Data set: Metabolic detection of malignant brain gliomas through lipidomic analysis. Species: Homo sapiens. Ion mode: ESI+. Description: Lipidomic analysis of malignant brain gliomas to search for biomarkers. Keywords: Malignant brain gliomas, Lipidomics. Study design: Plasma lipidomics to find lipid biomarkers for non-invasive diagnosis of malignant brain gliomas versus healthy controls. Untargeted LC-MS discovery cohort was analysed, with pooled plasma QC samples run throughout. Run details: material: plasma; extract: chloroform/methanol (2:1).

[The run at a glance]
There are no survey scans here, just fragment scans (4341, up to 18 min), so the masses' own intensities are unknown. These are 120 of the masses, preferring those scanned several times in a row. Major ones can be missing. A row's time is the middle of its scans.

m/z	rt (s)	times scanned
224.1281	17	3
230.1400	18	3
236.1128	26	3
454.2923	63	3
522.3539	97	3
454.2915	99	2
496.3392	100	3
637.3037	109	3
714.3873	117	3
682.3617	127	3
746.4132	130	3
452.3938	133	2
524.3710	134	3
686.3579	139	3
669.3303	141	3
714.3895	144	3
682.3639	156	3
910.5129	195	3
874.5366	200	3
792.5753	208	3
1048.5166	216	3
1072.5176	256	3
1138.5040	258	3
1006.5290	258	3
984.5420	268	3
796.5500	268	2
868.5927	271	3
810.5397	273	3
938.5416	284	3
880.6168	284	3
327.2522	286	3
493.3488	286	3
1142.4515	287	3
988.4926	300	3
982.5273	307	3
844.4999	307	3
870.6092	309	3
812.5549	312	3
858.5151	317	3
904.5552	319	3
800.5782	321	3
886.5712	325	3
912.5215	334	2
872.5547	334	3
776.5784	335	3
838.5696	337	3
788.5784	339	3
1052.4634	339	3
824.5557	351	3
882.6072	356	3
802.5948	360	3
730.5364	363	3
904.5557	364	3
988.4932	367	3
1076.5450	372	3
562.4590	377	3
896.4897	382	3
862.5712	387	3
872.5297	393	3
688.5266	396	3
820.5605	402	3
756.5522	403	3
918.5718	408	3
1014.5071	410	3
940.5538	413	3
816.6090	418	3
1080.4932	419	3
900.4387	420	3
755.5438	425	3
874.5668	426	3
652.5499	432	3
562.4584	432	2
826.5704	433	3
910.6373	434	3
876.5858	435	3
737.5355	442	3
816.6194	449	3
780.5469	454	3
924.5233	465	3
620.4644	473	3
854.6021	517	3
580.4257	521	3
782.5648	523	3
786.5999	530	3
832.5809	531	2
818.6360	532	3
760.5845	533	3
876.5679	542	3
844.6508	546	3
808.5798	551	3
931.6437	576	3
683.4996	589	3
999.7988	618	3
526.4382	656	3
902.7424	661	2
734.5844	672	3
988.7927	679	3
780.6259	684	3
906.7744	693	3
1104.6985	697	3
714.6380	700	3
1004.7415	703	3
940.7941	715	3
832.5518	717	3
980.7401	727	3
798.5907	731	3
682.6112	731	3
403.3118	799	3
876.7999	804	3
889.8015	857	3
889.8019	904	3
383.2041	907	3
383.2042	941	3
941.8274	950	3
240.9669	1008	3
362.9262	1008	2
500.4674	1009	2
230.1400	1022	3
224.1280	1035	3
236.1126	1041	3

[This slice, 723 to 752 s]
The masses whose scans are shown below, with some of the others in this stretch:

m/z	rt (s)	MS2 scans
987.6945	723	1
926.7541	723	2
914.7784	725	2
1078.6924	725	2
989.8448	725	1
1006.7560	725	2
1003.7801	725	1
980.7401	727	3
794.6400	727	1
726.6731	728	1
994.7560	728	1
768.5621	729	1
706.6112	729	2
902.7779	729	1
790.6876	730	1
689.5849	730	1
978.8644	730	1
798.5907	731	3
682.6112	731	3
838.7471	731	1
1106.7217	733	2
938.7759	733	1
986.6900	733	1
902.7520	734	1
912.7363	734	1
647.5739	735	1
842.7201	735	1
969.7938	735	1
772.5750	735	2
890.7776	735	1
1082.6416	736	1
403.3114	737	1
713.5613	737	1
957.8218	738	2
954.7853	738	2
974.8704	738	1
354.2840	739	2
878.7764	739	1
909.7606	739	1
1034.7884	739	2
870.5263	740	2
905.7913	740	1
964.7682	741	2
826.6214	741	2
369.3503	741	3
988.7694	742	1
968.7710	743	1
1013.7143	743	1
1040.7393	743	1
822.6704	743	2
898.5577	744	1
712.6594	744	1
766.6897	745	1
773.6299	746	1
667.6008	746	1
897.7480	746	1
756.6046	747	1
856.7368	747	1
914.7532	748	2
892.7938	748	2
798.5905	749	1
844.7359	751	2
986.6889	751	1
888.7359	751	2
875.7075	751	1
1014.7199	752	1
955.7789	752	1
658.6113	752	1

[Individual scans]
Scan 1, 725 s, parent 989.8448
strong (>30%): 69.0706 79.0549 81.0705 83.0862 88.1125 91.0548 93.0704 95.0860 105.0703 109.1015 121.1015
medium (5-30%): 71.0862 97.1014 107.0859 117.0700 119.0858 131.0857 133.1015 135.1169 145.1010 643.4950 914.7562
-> Best ion formula, uncertain: C60H113N2O8+. This ion alone may not settle the call.
Peak assignments: 69.0706 C5H9+; 71.0862 C5H11+; 79.0549 C6H7+; 81.0705 C6H9+; 83.0862 C6H11+; 88.1125 C5H14N+; 91.0548 C7H7+; 93.0704 C7H9+; 95.0860 C7H11+; 97.1014 C7H13+; 105.0703 C8H9+; 107.0859 C8H11+; 109.1015 C8H13+; 117.0700 C9H9+; 119.0858 C9H11+; 121.1015 C9H13+; 131.0857 C10H11+; 133.1015 C10H13+; 135.1169 C10H15+; 145.1010 C11H13+; 643.4950 C35H67N2O8+; 914.7562 C57H102O8+•

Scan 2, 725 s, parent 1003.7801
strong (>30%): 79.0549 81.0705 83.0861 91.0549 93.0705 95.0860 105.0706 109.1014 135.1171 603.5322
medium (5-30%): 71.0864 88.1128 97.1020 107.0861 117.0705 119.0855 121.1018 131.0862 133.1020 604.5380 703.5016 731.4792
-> Fragments with one fitting formula: 135.1171 C10H15+, 133.1020 C10H13+, 131.0862 C10H11+, 121.1018 C9H13+, 119.0855 C9H11+, 117.0705 C9H9+, 109.1014 C8H13+, 107.0861 C8H11+, 105.0706 C8H9+, 97.1020 C7H13+, 95.0860 C7H11+, 93.0705 C7H9+, 91.0549 C7H7+, 88.1128 C5H14N+, 83.0861 C6H11+, 81.0705 C6H9+, 79.0549 C6H7+, 71.0864 C5H11+.

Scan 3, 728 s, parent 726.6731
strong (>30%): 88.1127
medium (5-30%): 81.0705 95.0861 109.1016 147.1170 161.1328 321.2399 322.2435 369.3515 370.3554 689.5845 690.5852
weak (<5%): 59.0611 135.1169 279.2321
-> Fragments with one fitting formula: 161.1328 C12H17+, 147.1170 C11H15+, 109.1016 C8H13+, 95.0861 C7H11+, 88.1127 C5H14N+, 81.0705 C6H9+.

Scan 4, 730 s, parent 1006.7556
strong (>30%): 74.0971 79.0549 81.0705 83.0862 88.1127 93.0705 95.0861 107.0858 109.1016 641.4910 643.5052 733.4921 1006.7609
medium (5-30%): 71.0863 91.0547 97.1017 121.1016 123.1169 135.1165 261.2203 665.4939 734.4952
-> Fragments with one fitting formula: 135.1165 C10H15+, 123.1169 C9H15+, 121.1016 C9H13+, 109.1016 C8H13+, 107.0858 C8H11+, 97.1017 C7H13+, 95.0861 C7H11+, 93.0705 C7H9+, 91.0547 C7H7+, 88.1127 C5H14N+, 83.0862 C6H11+, 81.0705 C6H9+, 79.0549 C6H7+, 74.0971 C4H12N+, 71.0863 C5H11+.

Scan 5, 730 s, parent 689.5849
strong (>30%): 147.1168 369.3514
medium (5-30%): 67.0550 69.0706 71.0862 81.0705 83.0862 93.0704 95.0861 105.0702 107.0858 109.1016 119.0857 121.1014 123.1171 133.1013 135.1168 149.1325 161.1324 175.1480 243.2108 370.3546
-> Probably CE 20:4;O, C47H76O3, as [M+H]+.
Peak assignments: 67.0550 C5H7+; 69.0706 C5H9+; 71.0862 C5H11+; 81.0705 C6H9+; 83.0862 C6H11+; 93.0704 C7H9+; 95.0861 C7H11+; 105.0702 C8H9+; 107.0858 C8H11+; 109.1016 C8H13+; 119.0857 C9H11+; 121.1014 C9H13+; 123.1171 C9H15+; 133.1013 C10H13+; 135.1168 C10H15+; 147.1168 C11H15+; 149.1325 C11H17+; 161.1324 C12H17+; 175.1480 C13H19+; 243.2108 C18H27+; 369.3514 C27H45+

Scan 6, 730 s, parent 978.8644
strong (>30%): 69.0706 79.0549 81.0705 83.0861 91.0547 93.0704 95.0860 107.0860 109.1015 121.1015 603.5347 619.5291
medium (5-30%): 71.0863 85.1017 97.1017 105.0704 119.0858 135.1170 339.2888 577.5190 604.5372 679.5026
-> Fragments with one fitting formula: 135.1170 C10H15+, 121.1015 C9H13+, 119.0858 C9H11+, 109.1015 C8H13+, 107.0860 C8H11+, 105.0704 C8H9+, 97.1017 C7H13+, 95.0860 C7H11+, 93.0704 C7H9+, 91.0547 C7H7+, 85.1017 C6H13+, 83.0861 C6H11+, 81.0705 C6H9+, 79.0549 C6H7+, 71.0863 C5H11+, 69.0706 C5H9+.

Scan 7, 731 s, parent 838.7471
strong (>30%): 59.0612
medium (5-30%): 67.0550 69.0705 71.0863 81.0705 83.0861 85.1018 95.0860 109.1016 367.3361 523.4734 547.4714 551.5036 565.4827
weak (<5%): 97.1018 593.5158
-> Ion C51H100NO7+, likely [M+NH4]+ of C51H96O7; structure open. Much of the strong signal is not assigned to this ion.

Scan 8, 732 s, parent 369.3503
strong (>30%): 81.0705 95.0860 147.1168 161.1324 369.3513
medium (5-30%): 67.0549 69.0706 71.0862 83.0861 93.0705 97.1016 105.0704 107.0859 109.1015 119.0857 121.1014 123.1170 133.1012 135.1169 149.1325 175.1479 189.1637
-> Composition C27H45+; not identified further. Class: Steroids and steroid derivatives. May be an in-source fragment.
Peak assignments: 67.0549 C5H7+; 69.0706 C5H9+; 71.0862 C5H11+; 81.0705 C6H9+; 83.0861 C6H11+; 93.0705 C7H9+; 95.0860 C7H11+; 97.1016 C7H13+; 105.0704 C8H9+; 107.0859 C8H11+; 109.1015 C8H13+; 119.0857 C9H11+; 121.1014 C9H13+; 123.1170 C9H15+; 133.1012 C10H13+; 135.1169 C10H15+; 147.1168 C11H15+; 149.1325 C11H17+; 161.1324 C12H17+; 175.1479 C13H19+; 189.1637 C14H21+; 369.3513 C27H45+ (precursor)

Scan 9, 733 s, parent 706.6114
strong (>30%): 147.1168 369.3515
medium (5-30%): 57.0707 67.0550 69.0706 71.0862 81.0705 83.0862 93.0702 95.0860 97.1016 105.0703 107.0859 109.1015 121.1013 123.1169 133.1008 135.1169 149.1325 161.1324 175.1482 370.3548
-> Elutes with scan 5, and together they fit one molecule, C47H76O3, as [M+H]+ there and [M+NH4]+ here. Lipid CE 20:4;O (C47H76O3, [M+NH4]+); chains and positions are not fixed.
Peak assignments: 57.0707 C4H9+; 67.0550 C5H7+; 69.0706 C5H9+; 71.0862 C5H11+; 81.0705 C6H9+; 83.0862 C6H11+; 93.0702 C7H9+; 95.0860 C7H11+; 97.1016 C7H13+; 105.0703 C8H9+; 107.0859 C8H11+; 109.1015 C8H13+; 121.1013 C9H13+; 123.1169 C9H15+; 133.1008 C10H13+; 135.1169 C10H15+; 147.1168 C11H15+; 149.1325 C11H17+; 161.1324 C12H17+; 175.1482 C13H19+; 369.3515 C27H45+

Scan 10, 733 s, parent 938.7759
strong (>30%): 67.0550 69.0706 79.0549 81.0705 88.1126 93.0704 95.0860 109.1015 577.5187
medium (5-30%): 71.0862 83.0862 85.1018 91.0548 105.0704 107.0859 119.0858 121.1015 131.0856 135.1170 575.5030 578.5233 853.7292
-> Best ion formula, uncertain: C57H105NNaO7+. This ion alone may not settle the call.
Peak assignments: 67.0550 C5H7+; 69.0706 C5H9+; 71.0862 C5H11+; 79.0549 C6H7+; 81.0705 C6H9+; 83.0862 C6H11+; 85.1018 C6H13+; 88.1126 C5H14N+; 91.0548 C7H7+; 93.0704 C7H9+; 95.0860 C7H11+; 105.0704 C8H9+; 107.0859 C8H11+; 109.1015 C8H13+; 119.0858 C9H11+; 121.1015 C9H13+; 131.0856 C10H11+; 135.1170 C10H15+

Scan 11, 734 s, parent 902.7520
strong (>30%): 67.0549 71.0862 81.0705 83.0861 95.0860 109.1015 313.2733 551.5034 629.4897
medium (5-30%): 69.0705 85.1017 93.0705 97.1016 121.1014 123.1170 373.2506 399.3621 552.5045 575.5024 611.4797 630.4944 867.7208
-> Best ion formula, uncertain: C59H100NO5+. This ion alone may not settle the call.
Peak assignments: 67.0549 C5H7+; 69.0705 C5H9+; 71.0862 C5H11+; 81.0705 C6H9+; 83.0861 C6H11+; 85.1017 C6H13+; 93.0705 C7H9+; 95.0860 C7H11+; 97.1016 C7H13+; 109.1015 C8H13+; 121.1014 C9H13+; 123.1170 C9H15+; 313.2733 C19H37O3+; 399.3621 C28H47O+; 551.5034 C35H67O4+; 575.5024 C37H67O4+; 867.7208 C59H95O4+ (loss of H2O + NH3)

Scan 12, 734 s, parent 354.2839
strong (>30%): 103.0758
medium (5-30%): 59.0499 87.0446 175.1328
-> Ion C17H40NO6+, likely [M+NH4]+ of C17H36O6; structure open. Class: Organooxygen compounds.
Candidates for C17H36O6 [M+NH4]+, with the chance of each: CCCCOCCOCCOCOCCOCCOCCCC 0.42; none of these 0.58
Peak assignments: 59.0499 C3H7O+; 87.0446 C4H7O2+; 103.0758 C5H11O2+; 175.1328 C9H19O3+

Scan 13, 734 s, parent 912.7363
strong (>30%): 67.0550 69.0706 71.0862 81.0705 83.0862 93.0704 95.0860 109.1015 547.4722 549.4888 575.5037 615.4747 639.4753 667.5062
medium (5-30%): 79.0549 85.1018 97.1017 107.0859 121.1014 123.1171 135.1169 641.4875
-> Fragments with one fitting formula: 135.1169 C10H15+, 123.1171 C9H15+, 121.1014 C9H13+, 109.1015 C8H13+, 107.0859 C8H11+, 97.1017 C7H13+, 95.0860 C7H11+, 93.0704 C7H9+, 85.1018 C6H13+, 83.0862 C6H11+, 81.0705 C6H9+, 79.0549 C6H7+, 71.0862 C5H11+, 69.0706 C5H9+, 67.0550 C5H7+.

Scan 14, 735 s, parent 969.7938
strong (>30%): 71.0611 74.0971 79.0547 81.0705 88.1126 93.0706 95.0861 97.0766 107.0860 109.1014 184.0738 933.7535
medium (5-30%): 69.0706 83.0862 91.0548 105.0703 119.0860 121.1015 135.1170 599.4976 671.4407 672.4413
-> Fragments with one fitting formula: 135.1170 C10H15+, 121.1015 C9H13+, 119.0860 C9H11+, 109.1014 C8H13+, 107.0860 C8H11+, 105.0703 C8H9+, 97.0766 C5H9N2+, 95.0861 C7H11+, 93.0706 C7H9+, 91.0548 C7H7+, 88.1126 C5H14N+, 83.0862 C6H11+, 81.0705 C6H9+, 79.0547 C6H7+, 74.0971 C4H12N+, 71.0611 C3H7N2+, 69.0706 C5H9+.

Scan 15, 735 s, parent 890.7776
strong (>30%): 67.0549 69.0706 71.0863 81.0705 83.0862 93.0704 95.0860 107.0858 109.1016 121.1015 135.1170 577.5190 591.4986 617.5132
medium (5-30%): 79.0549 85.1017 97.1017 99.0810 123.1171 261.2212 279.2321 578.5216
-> Ion C55H104NO7+, likely [M+NH4]+ of C55H100O7; structure open. This scan alone may not settle the call.
Peak assignments: 67.0549 C5H7+; 69.0706 C5H9+; 71.0863 C5H11+; 79.0549 C6H7+; 81.0705 C6H9+; 83.0862 C6H11+; 85.1017 C6H13+; 93.0704 C7H9+; 95.0860 C7H11+; 97.1017 C7H13+; 99.0810 C6H11O+; 107.0858 C8H11+; 109.1016 C8H13+; 121.1015 C9H13+; 123.1171 C9H15+; 135.1170 C10H15+; 261.2212 C18H29O+; 279.2321 C18H31O2+; 577.5190 C37H69O4+; 591.4986 C37H67O5+; 617.5132 C39H69O5+

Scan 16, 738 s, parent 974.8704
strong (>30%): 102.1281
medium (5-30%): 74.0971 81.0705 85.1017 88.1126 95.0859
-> Fragments with one fitting formula: 102.1281 C6H16N+, 95.0859 C7H11+, 88.1126 C5H14N+, 85.1017 C6H13+, 81.0705 C6H9+, 74.0971 C4H12N+.

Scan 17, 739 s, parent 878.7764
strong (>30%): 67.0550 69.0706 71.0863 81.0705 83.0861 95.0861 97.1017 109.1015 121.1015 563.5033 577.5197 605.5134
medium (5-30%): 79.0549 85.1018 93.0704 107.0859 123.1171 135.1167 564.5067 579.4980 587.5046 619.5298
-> Fragments with one fitting formula: 135.1167 C10H15+, 123.1171 C9H15+, 121.1015 C9H13+, 109.1015 C8H13+, 107.0859 C8H11+, 97.1017 C7H13+, 95.0861 C7H11+, 93.0704 C7H9+, 85.1018 C6H13+, 83.0861 C6H11+, 81.0705 C6H9+, 79.0549 C6H7+, 71.0863 C5H11+, 69.0706 C5H9+, 67.0550 C5H7+.

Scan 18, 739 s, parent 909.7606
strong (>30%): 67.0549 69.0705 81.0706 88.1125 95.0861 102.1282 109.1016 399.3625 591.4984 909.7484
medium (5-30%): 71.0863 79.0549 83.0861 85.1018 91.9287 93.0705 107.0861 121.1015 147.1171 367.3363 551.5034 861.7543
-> Best ion formula, uncertain: C57H101N2O6+. This ion alone may not settle the call.
Peak assignments: 67.0549 C5H7+; 69.0705 C5H9+; 71.0863 C5H11+; 79.0549 C6H7+; 81.0706 C6H9+; 83.0861 C6H11+; 85.1018 C6H13+; 88.1125 C5H14N+; 93.0705 C7H9+; 95.0861 C7H11+; 102.1282 C6H16N+; 107.0861 C8H11+; 109.1016 C8H13+; 121.1015 C9H13+; 147.1171 C11H15+; 367.3363 C27H43+; 399.3625 C28H47O+; 551.5034 C35H67O4+; 591.4984 C37H67O5+

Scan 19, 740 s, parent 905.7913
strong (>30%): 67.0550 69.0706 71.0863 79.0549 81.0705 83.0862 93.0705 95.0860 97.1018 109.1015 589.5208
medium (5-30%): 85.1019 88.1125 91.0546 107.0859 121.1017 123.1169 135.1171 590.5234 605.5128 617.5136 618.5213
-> Best ion formula, uncertain: C55H105N2O7+. This ion alone may not settle the call.
Peak assignments: 67.0550 C5H7+; 69.0706 C5H9+; 71.0863 C5H11+; 79.0549 C6H7+; 81.0705 C6H9+; 83.0862 C6H11+; 85.1019 C6H13+; 88.1125 C5H14N+; 91.0546 C7H7+; 93.0705 C7H9+; 95.0860 C7H11+; 97.1018 C7H13+; 107.0859 C8H11+; 109.1015 C8H13+; 121.1017 C9H13+; 123.1169 C9H15+; 135.1171 C10H15+; 589.5208 C38H69O4+

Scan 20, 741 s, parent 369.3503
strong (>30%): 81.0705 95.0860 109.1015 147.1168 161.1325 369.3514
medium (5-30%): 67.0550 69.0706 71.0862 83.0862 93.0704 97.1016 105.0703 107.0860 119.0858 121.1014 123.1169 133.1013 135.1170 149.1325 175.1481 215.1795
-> Composition C27H45+; not identified further. May be an in-source fragment.
Peak assignments: 67.0550 C5H7+; 69.0706 C5H9+; 71.0862 C5H11+; 81.0705 C6H9+; 83.0862 C6H11+; 93.0704 C7H9+; 95.0860 C7H11+; 97.1016 C7H13+; 105.0703 C8H9+; 107.0860 C8H11+; 109.1015 C8H13+; 119.0858 C9H11+; 121.1014 C9H13+; 123.1169 C9H15+; 133.1013 C10H13+; 135.1170 C10H15+; 147.1168 C11H15+; 149.1325 C11H17+; 161.1325 C12H17+; 175.1481 C13H19+; 215.1795 C16H23+; 369.3514 C27H45+ (precursor)

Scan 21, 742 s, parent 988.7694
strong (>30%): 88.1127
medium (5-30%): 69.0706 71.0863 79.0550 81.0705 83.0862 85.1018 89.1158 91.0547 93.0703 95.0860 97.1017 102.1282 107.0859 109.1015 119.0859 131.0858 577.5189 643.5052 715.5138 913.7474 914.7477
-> Fragments with one fitting formula: 131.0858 C10H11+, 119.0859 C9H11+, 109.1015 C8H13+, 107.0859 C8H11+, 102.1282 C6H16N+, 97.1017 C7H13+, 95.0860 C7H11+, 93.0703 C7H9+, 91.0547 C7H7+, 88.1127 C5H14N+, 85.1018 C6H13+, 83.0862 C6H11+, 81.0705 C6H9+, 79.0550 C6H7+, 71.0863 C5H11+, 69.0706 C5H9+.

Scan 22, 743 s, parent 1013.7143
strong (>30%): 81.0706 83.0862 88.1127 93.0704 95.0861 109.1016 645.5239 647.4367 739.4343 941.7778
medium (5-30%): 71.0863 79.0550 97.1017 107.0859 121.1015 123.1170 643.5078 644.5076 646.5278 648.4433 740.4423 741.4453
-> Fragments with one fitting formula: 123.1170 C9H15+, 121.1015 C9H13+, 109.1016 C8H13+, 107.0859 C8H11+, 97.1017 C7H13+, 95.0861 C7H11+, 93.0704 C7H9+, 88.1127 C5H14N+, 83.0862 C6H11+, 81.0706 C6H9+, 79.0550 C6H7+, 71.0863 C5H11+.

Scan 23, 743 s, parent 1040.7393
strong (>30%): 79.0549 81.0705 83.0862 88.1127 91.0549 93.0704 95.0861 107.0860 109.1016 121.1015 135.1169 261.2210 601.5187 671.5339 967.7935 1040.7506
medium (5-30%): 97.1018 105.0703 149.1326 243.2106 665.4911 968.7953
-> Fragments with one fitting formula: 149.1326 C11H17+, 135.1169 C10H15+, 121.1015 C9H13+, 109.1016 C8H13+, 107.0860 C8H11+, 105.0703 C8H9+, 97.1018 C7H13+, 95.0861 C7H11+, 93.0704 C7H9+, 91.0549 C7H7+, 88.1127 C5H14N+, 83.0862 C6H11+, 81.0705 C6H9+, 79.0549 C6H7+.

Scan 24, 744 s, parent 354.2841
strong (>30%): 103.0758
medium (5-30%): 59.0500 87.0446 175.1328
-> Ion C17H40NO6+, likely [M+NH4]+ of C17H36O6; structure open. Class: Organooxygen compounds.
Candidates for C17H36O6 [M+NH4]+, with the chance of each: CCCCOCCOCCOCOCCOCCOCCCC 0.42; none of these 0.58
Peak assignments: 59.0500 C3H7O+; 87.0446 C4H7O2+; 103.0758 C5H11O2+; 175.1328 C9H19O3+

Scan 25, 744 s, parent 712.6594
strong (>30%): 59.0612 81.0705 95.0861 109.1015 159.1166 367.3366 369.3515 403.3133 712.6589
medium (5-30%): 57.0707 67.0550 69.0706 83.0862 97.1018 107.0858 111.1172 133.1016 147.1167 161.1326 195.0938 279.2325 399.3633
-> A weak lead: CE 20:1;O, C47H82O3, [M+NH4]+.
Peak assignments: 57.0707 C4H9+; 67.0550 C5H7+; 69.0706 C5H9+; 81.0705 C6H9+; 83.0862 C6H11+; 95.0861 C7H11+; 97.1018 C7H13+; 107.0858 C8H11+; 109.1015 C8H13+; 111.1172 C8H15+; 133.1016 C10H13+; 147.1167 C11H15+; 159.1166 C12H15+; 161.1326 C12H17+; 279.2325 C18H31O2+; 367.3366 C27H43+; 369.3515 C27H45+; 399.3633 C28H47O+; 712.6589 C47H86NO3+ (precursor)

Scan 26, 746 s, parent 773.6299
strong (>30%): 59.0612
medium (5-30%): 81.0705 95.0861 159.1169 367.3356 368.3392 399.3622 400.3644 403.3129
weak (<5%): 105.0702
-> Fragments with one fitting formula: 159.1169 C12H15+, 95.0861 C7H11+, 81.0705 C6H9+, 59.0612 C2H7N2+.

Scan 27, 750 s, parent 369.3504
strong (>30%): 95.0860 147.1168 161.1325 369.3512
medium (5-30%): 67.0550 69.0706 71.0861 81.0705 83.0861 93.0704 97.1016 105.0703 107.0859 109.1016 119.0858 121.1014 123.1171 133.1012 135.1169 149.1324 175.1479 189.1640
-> Composition C27H45+; not identified further. Class: Steroids and steroid derivatives.
Peak assignments: 67.0550 C5H7+; 69.0706 C5H9+; 71.0861 C5H11+; 81.0705 C6H9+; 83.0861 C6H11+; 93.0704 C7H9+; 95.0860 C7H11+; 97.1016 C7H13+; 105.0703 C8H9+; 107.0859 C8H11+; 109.1016 C8H13+; 119.0858 C9H11+; 121.1014 C9H13+; 123.1171 C9H15+; 133.1012 C10H13+; 135.1169 C10H15+; 147.1168 C11H15+; 149.1324 C11H17+; 161.1325 C12H17+; 175.1479 C13H19+; 189.1640 C14H21+; 369.3512 C27H45+ (precursor)

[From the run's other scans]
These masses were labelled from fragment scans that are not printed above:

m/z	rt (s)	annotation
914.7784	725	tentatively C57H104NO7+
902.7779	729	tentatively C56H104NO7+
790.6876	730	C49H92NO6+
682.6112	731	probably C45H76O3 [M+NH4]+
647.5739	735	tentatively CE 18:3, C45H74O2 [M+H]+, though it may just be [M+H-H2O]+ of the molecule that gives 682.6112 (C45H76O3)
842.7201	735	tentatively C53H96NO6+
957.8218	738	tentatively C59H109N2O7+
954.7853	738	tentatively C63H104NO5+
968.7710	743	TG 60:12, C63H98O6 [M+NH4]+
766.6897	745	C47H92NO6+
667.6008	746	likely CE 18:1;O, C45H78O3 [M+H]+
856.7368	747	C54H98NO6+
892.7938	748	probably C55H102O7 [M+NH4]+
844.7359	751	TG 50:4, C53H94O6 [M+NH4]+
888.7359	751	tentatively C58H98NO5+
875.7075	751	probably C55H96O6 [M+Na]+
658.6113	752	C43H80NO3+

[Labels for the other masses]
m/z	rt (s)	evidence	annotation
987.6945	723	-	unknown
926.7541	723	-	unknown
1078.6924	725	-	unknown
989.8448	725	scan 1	tentatively C60H113N2O8+
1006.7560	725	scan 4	unknown
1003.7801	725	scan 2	unknown
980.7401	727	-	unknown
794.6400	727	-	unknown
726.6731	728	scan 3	unknown
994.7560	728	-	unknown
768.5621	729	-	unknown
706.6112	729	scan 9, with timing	probably [M+NH4]+ of the molecule that gives 689.5849 (likely CE 20:4;O)
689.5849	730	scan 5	likely CE 20:4;O, C47H76O3 [M+H]+
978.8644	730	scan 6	unknown
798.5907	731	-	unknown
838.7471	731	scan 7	probably C51H96O7 [M+NH4]+ (the spectrum may be mixed)
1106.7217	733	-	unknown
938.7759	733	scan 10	tentatively C57H105NNaO7+
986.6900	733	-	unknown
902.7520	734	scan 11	tentatively C59H100NO5+
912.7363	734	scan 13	unknown
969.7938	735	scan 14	unknown
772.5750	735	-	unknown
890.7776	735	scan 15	probably C55H100O7 [M+NH4]+
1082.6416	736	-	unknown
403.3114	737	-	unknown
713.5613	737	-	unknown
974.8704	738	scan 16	unknown
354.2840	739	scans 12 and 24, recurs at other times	probably C17H36O6 [M+NH4]+ (perhaps background, or a peak's tail)
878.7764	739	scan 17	unknown
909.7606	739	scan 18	tentatively C57H101N2O6+
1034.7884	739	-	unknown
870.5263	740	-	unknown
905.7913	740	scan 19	tentatively C55H105N2O7+
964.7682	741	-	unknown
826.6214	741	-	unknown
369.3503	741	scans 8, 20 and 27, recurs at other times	C27H45+ (perhaps background, or a peak's tail)
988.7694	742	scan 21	unknown
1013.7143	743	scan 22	unknown
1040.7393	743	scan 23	unknown
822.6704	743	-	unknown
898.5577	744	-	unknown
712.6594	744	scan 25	tentatively CE 20:1;O, C47H82O3 [M+NH4]+
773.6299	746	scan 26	unknown
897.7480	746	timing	probably [M+Na]+ of the molecule that gives 892.7938 (C55H102O7)
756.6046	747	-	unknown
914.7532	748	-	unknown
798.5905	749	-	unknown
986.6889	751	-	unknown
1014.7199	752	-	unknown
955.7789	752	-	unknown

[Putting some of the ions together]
- At 730 s, 2 masses probably come from one molecule, likely CE 20:4;O (C47H76O3): 689.5849 [M+H]+ and 706.6112 [M+NH4]+.
- At 748 s, 2 masses probably come from one molecule, C55H102O7: 892.7938 [M+NH4]+ and 897.7480 [M+Na]+.